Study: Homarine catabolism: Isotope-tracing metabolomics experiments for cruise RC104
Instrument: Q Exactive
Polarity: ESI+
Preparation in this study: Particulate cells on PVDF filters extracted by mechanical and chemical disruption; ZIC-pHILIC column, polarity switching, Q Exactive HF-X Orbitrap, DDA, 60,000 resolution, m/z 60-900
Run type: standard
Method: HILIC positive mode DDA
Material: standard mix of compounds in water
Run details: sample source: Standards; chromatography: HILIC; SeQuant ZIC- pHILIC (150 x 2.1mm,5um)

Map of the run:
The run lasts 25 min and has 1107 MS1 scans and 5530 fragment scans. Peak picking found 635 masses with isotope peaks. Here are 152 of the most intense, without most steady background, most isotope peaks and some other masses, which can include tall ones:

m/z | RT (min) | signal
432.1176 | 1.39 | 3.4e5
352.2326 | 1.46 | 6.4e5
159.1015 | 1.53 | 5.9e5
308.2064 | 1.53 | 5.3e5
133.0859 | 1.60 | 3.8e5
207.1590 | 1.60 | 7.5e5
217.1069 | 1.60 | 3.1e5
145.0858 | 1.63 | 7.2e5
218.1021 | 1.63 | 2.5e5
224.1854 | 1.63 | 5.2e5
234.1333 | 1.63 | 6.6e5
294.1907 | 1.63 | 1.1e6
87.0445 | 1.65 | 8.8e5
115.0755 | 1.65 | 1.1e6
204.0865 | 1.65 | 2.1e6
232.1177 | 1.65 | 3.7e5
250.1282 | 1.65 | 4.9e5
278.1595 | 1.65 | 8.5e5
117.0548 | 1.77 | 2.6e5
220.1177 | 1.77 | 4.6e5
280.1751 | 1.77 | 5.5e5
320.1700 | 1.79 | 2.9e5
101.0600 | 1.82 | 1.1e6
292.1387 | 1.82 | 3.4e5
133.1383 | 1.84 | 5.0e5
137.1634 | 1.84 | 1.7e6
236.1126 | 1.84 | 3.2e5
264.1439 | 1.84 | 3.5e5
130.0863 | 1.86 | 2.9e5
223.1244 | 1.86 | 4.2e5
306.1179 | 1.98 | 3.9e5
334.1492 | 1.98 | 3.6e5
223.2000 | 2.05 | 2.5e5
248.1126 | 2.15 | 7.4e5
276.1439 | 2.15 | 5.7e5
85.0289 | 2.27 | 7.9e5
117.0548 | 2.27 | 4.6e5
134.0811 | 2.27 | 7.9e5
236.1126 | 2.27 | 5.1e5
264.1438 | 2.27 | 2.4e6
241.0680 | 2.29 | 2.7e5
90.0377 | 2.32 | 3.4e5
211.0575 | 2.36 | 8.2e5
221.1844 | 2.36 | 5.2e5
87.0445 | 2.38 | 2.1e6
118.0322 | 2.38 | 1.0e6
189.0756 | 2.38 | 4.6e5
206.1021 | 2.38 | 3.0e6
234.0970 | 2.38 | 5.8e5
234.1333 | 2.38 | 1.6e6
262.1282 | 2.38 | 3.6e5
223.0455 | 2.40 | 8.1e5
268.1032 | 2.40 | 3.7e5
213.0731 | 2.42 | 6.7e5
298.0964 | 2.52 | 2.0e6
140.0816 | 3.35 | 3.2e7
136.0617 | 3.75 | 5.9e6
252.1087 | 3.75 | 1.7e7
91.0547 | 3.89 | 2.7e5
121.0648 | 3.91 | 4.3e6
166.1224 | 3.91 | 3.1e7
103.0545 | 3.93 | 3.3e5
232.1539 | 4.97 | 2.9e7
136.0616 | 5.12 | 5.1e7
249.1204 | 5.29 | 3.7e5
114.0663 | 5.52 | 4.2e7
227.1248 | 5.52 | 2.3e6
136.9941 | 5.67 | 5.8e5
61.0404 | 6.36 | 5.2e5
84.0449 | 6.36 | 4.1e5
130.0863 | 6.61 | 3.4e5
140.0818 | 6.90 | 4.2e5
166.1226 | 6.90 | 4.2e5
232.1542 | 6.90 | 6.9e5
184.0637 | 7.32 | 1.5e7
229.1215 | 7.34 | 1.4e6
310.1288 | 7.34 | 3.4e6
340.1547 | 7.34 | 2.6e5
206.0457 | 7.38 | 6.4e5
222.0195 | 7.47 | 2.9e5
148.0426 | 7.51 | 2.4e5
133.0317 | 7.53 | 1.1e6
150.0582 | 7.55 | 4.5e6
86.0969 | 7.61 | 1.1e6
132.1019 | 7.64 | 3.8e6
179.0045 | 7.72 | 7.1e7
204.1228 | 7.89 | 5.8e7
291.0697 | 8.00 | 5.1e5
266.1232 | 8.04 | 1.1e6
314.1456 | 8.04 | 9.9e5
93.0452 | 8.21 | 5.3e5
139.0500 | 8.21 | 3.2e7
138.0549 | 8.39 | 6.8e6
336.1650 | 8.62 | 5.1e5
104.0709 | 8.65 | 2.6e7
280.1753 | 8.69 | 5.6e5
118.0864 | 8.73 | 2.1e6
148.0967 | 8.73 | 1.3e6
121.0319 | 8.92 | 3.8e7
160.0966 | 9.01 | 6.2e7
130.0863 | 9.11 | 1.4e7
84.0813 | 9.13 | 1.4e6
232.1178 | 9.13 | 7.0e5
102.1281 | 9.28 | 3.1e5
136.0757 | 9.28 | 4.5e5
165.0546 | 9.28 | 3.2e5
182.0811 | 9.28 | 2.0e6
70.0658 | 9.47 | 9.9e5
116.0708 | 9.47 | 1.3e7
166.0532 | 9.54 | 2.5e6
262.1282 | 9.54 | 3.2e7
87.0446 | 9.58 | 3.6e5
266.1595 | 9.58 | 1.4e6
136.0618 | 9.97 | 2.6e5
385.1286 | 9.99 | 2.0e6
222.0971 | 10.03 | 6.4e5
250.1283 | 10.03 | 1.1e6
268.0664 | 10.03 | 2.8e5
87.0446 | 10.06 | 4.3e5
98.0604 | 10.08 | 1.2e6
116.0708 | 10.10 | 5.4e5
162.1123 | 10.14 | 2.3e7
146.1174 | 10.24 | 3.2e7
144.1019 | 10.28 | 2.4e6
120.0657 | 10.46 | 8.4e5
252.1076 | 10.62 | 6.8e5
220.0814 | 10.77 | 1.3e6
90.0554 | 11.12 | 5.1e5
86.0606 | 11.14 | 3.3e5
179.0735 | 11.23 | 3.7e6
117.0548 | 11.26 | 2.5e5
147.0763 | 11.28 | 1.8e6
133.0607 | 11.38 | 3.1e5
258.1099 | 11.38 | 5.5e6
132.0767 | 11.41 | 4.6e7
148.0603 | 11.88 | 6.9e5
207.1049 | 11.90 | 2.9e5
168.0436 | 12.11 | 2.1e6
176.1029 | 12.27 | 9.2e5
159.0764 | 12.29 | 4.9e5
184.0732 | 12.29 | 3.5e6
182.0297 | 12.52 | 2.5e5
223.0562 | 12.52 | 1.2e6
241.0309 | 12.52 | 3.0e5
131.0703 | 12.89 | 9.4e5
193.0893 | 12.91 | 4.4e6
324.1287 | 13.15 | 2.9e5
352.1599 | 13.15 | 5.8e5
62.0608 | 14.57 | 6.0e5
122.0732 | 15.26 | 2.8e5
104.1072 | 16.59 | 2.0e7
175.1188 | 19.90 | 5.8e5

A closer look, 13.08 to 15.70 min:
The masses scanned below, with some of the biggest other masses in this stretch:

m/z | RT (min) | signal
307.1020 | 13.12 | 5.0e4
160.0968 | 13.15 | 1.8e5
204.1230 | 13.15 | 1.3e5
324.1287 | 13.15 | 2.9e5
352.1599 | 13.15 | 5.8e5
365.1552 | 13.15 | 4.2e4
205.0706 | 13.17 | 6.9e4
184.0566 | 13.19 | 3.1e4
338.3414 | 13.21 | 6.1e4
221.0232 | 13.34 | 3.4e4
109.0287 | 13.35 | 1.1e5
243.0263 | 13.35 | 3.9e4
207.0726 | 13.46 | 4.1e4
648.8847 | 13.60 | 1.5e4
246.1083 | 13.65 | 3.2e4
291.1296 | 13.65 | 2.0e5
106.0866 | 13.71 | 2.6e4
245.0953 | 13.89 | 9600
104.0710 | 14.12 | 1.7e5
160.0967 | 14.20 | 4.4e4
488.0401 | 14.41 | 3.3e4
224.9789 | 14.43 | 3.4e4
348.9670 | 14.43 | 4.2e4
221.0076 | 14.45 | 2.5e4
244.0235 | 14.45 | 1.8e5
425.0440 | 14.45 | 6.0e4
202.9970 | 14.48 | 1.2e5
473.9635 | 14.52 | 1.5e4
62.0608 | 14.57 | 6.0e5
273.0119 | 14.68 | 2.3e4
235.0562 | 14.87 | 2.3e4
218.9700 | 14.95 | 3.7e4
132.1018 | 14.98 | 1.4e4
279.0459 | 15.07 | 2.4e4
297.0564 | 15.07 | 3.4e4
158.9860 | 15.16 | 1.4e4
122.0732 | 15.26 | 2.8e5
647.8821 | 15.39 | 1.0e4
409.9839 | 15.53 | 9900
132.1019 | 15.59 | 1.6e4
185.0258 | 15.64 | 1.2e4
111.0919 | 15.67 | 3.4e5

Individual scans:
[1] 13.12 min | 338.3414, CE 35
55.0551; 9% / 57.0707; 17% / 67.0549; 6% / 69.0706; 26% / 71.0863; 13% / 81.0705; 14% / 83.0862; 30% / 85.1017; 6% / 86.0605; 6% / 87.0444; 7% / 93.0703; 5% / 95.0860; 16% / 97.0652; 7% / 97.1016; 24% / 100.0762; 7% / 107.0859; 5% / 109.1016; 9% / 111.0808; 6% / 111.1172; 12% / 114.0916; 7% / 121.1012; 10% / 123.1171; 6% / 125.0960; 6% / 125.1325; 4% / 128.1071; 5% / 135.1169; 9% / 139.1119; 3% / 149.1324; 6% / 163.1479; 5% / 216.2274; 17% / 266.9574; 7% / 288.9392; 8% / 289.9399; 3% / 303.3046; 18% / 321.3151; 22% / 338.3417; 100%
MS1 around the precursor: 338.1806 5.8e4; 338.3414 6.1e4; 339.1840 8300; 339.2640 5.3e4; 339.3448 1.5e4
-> Ion C22H44NO+, likely [M+H]+ of C22H43NO; structure open. Class: Fatty Acyls.
Assigned peaks:
m/z 55.0551 C4H7+
m/z 57.0707 C4H9+
m/z 67.0549 C5H7+
m/z 69.0706 C5H9+
m/z 71.0863 C5H11+
m/z 81.0705 C6H9+
m/z 83.0862 C6H11+
m/z 85.1017 C6H13+
m/z 86.0605 C4H8NO+
m/z 93.0703 C7H9+
m/z 95.0860 C7H11+
m/z 97.0652 C6H9O+
m/z 97.1016 C7H13+
m/z 100.0762 C5H10NO+
m/z 107.0859 C8H11+
m/z 109.1016 C8H13+
m/z 111.0808 C7H11O+
m/z 111.1172 C8H15+
m/z 114.0916 C6H12NO+
m/z 121.1012 C9H13+
m/z 123.1171 C9H15+
m/z 125.0960 C8H13O+
m/z 125.1325 C9H17+
m/z 128.1071 C7H14NO+
m/z 135.1169 C10H15+
m/z 139.1119 C9H15O+
m/z 149.1324 C11H17+
m/z 163.1479 C12H19+
m/z 303.3046 C22H39+ loss of H2O + NH3
m/z 338.3417 precursor

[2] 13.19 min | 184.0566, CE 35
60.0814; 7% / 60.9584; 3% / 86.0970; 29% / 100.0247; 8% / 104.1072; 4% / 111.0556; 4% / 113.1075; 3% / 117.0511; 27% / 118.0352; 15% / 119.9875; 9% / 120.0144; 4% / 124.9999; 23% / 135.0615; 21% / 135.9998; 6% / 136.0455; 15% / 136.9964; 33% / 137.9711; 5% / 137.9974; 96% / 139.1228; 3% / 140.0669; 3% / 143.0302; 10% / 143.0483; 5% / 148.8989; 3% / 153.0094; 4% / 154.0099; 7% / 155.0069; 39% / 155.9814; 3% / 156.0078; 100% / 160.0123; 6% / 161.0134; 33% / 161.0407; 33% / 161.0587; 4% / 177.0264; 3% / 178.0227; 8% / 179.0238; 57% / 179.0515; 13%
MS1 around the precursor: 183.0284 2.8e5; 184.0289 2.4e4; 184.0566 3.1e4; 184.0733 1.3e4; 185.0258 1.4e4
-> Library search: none. Formula: undetermined. The spectrum may be mixed.

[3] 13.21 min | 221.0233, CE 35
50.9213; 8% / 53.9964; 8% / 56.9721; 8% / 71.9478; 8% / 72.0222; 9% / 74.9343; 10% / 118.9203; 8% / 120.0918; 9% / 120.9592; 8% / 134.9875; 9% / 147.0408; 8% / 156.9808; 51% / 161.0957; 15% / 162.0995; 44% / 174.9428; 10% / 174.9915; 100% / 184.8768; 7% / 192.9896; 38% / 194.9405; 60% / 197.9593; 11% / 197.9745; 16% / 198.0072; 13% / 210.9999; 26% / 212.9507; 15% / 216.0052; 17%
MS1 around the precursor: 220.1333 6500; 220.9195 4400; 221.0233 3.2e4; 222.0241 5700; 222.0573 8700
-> Reads as inorganic or metal-containing ion.

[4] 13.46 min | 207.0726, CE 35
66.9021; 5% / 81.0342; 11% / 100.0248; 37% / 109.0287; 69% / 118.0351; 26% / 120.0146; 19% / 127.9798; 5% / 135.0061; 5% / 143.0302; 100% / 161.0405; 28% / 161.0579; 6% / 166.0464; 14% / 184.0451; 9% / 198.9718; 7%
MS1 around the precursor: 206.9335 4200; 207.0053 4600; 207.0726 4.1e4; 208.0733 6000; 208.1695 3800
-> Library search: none. Formula: undetermined. Fragments with one fitting formula: 109.0287 C6H5O2+.

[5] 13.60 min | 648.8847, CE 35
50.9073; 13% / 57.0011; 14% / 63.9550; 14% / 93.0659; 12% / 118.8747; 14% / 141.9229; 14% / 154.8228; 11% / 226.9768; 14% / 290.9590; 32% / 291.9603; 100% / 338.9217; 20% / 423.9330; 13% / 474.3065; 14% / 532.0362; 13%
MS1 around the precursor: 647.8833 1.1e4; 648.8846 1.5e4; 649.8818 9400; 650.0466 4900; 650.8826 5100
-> Reads as inorganic or metal-containing ion.

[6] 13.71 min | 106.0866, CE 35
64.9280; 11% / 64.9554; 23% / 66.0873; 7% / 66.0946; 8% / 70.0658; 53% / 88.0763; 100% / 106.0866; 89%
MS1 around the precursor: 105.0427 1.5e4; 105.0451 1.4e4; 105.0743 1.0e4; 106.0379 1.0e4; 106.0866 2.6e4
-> Best structure, with high confidence: Diethanolamine, OCCNCCO (C4H11NO2, [M+H]+). Class: Organonitrogen compounds.
Structure candidates for C4H11NO2 [M+H]+, most likely first:
Diethanolamine, OCCNCCO 96%
other 4%
Assigned peaks:
m/z 70.0658 C4H8N+ loss of 2 H2O
m/z 88.0763 C4H10NO+ loss of H2O
m/z 106.0866 precursor

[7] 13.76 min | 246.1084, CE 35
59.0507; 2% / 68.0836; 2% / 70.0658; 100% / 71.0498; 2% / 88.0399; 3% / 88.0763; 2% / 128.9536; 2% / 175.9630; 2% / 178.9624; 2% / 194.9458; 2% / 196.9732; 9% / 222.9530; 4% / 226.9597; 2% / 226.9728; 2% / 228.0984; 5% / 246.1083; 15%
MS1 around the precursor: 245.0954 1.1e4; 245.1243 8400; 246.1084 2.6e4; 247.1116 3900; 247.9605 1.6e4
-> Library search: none. Tentative formulas, best first: C9H16N3O5+ 0.92. Top candidate: [M+H]+ of C9H15N3O5. If C9H16N3O5+: assigned ions: 228.0984 C9H14N3O4+, 70.0658 C4H8N+.

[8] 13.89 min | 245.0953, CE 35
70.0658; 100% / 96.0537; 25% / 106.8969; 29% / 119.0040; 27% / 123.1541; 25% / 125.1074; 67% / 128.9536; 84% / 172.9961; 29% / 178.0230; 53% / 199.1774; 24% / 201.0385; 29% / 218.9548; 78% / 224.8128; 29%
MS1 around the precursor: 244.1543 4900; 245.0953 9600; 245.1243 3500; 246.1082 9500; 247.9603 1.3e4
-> Ion formula C10H17N2O3S+; adduct and structure open. Another ion of the same compound would help confirm this.

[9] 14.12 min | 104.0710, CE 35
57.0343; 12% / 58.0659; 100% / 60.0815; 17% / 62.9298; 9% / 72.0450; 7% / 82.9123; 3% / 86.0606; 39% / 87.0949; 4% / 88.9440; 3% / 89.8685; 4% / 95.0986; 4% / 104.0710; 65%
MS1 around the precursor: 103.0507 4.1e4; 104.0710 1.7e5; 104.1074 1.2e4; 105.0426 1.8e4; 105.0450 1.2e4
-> Ion C4H10NO2+, likely [M+H]+ of C4H9NO2; structure open. Class: Carboxylic acids and derivatives.
Structure candidates for C4H9NO2 [M+H]+, most likely first:
3-aminoisobutanoic acid, CC(CN)C(=O)O 46%
other 54%
Assigned peaks:
m/z 57.0343 C3H5O+ loss of CH5NO
m/z 58.0659 C3H8N+ loss of CH2O2
m/z 60.0815 C3H10N+ loss of CO2
m/z 72.0450 C3H6NO+ loss of CH4O
m/z 86.0606 C4H8NO+ loss of H2O
m/z 104.0710 precursor

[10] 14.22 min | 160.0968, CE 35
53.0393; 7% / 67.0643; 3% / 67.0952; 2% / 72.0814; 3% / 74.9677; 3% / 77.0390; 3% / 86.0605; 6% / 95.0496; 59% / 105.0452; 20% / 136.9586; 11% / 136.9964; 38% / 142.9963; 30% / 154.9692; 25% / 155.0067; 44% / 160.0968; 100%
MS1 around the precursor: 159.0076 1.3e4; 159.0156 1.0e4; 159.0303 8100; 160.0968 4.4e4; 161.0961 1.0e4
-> Best ion formula, uncertain: C7H14NO3+. This spectrum alone may not be enough to confirm it. Some main peaks are unassigned, so the spectrum may be mixed.

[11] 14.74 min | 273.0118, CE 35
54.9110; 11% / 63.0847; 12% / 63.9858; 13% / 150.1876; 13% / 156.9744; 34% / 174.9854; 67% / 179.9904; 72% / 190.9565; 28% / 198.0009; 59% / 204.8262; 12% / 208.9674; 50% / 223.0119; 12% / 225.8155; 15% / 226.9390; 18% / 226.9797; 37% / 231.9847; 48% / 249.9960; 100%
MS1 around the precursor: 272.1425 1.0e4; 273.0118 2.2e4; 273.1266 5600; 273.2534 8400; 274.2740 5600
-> Reads as inorganic or metal-containing ion. The spectrum may be mixed.

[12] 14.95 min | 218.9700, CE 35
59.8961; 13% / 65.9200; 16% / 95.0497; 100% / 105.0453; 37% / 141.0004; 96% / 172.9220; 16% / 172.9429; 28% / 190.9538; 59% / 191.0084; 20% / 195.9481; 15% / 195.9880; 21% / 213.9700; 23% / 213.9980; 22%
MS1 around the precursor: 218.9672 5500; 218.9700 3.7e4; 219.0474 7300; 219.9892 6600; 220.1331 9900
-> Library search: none. Formula: undetermined.

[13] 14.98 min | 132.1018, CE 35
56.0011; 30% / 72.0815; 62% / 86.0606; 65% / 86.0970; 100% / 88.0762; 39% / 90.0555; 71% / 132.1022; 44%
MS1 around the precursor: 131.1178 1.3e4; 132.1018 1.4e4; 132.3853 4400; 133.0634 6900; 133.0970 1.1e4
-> Ion C6H14NO2+, likely [M+H]+ of C6H13NO2; structure open.
Structure candidates for C6H13NO2 [M+H]+, most likely first:
2-(propylamino)propanoic acid, CCCNC(C)C(=O)O 23%
other 77%
Assigned peaks:
m/z 72.0815 C4H10N+ loss of C2H4O2
m/z 86.0606 C4H8NO+ loss of C2H6O
m/z 86.0970 C5H12N+ loss of CH2O2
m/z 88.0762 C4H10NO+ loss of C2H4O
m/z 90.0555 C3H8NO2+ loss of C3H6
m/z 132.1022 precursor

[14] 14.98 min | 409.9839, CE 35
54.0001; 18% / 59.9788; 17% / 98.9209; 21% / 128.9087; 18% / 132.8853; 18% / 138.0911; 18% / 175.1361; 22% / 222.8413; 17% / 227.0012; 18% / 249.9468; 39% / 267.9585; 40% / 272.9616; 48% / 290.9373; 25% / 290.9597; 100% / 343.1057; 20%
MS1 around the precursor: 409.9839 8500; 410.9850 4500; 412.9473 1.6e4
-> Reads as inorganic or metal-containing ion.

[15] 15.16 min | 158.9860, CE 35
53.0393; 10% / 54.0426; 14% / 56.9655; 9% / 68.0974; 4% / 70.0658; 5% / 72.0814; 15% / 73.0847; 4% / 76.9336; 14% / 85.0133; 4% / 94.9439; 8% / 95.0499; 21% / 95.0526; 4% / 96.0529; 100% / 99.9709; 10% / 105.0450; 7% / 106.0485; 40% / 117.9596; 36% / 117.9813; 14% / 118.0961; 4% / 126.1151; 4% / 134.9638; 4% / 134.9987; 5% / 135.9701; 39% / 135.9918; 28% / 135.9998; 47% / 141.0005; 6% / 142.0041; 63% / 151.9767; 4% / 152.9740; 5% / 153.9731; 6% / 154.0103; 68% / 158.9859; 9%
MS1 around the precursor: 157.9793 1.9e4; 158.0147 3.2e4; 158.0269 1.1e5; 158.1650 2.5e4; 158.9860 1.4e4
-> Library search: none. Formula: undetermined.

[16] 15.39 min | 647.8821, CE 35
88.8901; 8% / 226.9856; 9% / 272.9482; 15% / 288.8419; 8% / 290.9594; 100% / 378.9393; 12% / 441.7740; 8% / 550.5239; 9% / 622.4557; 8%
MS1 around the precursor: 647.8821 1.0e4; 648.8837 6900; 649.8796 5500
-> Reads as inorganic or metal-containing ion.

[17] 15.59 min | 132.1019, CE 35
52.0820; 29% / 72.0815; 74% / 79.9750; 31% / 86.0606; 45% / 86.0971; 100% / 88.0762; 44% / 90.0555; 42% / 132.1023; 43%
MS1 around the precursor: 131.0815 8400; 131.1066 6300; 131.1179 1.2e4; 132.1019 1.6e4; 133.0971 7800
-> Ion C6H14NO2+, likely [M+H]+ of C6H13NO2; structure open.
Structure candidates for C6H13NO2 [M+H]+, most likely first:
2-(propylamino)propanoic acid, CCCNC(C)C(=O)O 25%
3-Aminocaproic acid, CCCC(N)CC(=O)O 4%
other 71%
Assigned peaks:
m/z 72.0815 C4H10N+ loss of C2H4O2
m/z 86.0606 C4H8NO+ loss of C2H6O
m/z 86.0971 C5H12N+ loss of CH2O2
m/z 88.0762 C4H10NO+ loss of C2H4O
m/z 90.0555 C3H8NO2+ loss of C3H6
m/z 132.1023 precursor

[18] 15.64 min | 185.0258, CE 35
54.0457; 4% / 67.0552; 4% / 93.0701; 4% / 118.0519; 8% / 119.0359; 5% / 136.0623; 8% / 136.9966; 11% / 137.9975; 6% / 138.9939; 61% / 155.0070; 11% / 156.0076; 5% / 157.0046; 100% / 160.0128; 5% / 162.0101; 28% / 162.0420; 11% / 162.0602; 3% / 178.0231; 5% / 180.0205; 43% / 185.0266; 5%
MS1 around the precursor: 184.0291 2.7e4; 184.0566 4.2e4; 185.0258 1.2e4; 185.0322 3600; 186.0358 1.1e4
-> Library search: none. Formula: undetermined.

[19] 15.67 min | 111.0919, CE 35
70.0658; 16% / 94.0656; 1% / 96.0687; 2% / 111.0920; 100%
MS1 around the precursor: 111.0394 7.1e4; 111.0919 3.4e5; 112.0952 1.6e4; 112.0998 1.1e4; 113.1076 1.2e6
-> Ion formula C6H11N2+; adduct and structure open.
Assigned peaks:
m/z 70.0658 C4H8N+ loss of C2H3N
m/z 94.0656 C6H8N+ loss of NH3
m/z 111.0920 precursor

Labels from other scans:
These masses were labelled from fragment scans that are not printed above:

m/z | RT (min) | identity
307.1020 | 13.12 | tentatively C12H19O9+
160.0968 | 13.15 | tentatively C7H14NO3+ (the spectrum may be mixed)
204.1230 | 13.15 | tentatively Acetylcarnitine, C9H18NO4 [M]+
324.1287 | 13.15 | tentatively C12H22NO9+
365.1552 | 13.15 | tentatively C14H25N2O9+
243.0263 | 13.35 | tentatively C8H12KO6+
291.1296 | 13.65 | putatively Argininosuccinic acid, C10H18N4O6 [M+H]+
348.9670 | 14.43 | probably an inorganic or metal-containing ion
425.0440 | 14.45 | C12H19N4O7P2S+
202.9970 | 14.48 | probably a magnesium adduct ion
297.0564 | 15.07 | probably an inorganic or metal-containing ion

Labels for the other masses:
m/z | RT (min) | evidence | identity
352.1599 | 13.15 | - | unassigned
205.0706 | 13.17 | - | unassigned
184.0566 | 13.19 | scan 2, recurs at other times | unassigned (perhaps background, or a peak's tail)
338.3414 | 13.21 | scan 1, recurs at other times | probably C22H43NO [M+H]+ (perhaps background, or a peak's tail)
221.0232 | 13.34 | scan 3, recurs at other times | probably an inorganic or metal-containing ion (perhaps background, or a peak's tail)
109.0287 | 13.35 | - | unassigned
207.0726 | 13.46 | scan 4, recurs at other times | unassigned (perhaps background, or a peak's tail)
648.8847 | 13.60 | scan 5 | probably an inorganic or metal-containing ion
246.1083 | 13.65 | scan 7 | unassigned
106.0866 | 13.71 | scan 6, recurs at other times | Diethanolamine, C4H11NO2 [M+H]+, usually a lab contaminant (perhaps background, or a peak's tail)
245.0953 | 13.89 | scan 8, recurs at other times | probably C10H17N2O3S+ (perhaps background, or a peak's tail)
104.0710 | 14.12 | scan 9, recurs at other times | probably C4H9NO2 [M+H]+ (perhaps background, or a peak's tail)
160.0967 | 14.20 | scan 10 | tentatively C7H14NO3+ (the spectrum may be mixed)
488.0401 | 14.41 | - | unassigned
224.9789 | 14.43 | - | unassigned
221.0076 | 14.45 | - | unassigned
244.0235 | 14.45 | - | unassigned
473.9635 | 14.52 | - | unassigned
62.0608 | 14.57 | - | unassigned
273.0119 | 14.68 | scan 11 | probably an inorganic or metal-containing ion
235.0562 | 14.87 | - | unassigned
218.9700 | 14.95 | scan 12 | unassigned
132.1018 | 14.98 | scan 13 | probably C6H13NO2 [M+H]+
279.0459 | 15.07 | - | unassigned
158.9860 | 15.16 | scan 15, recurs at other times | unassigned (perhaps background, or a peak's tail)
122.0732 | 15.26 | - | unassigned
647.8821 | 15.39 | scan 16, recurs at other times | probably an inorganic or metal-containing ion (perhaps background, or a peak's tail)
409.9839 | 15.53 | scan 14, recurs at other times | probably an inorganic or metal-containing ion (perhaps background, or a peak's tail)
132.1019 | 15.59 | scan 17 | probably C6H13NO2 [M+H]+
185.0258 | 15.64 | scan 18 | unassigned
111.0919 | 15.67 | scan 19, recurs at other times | C6H11N2+ (perhaps background, or a peak's tail)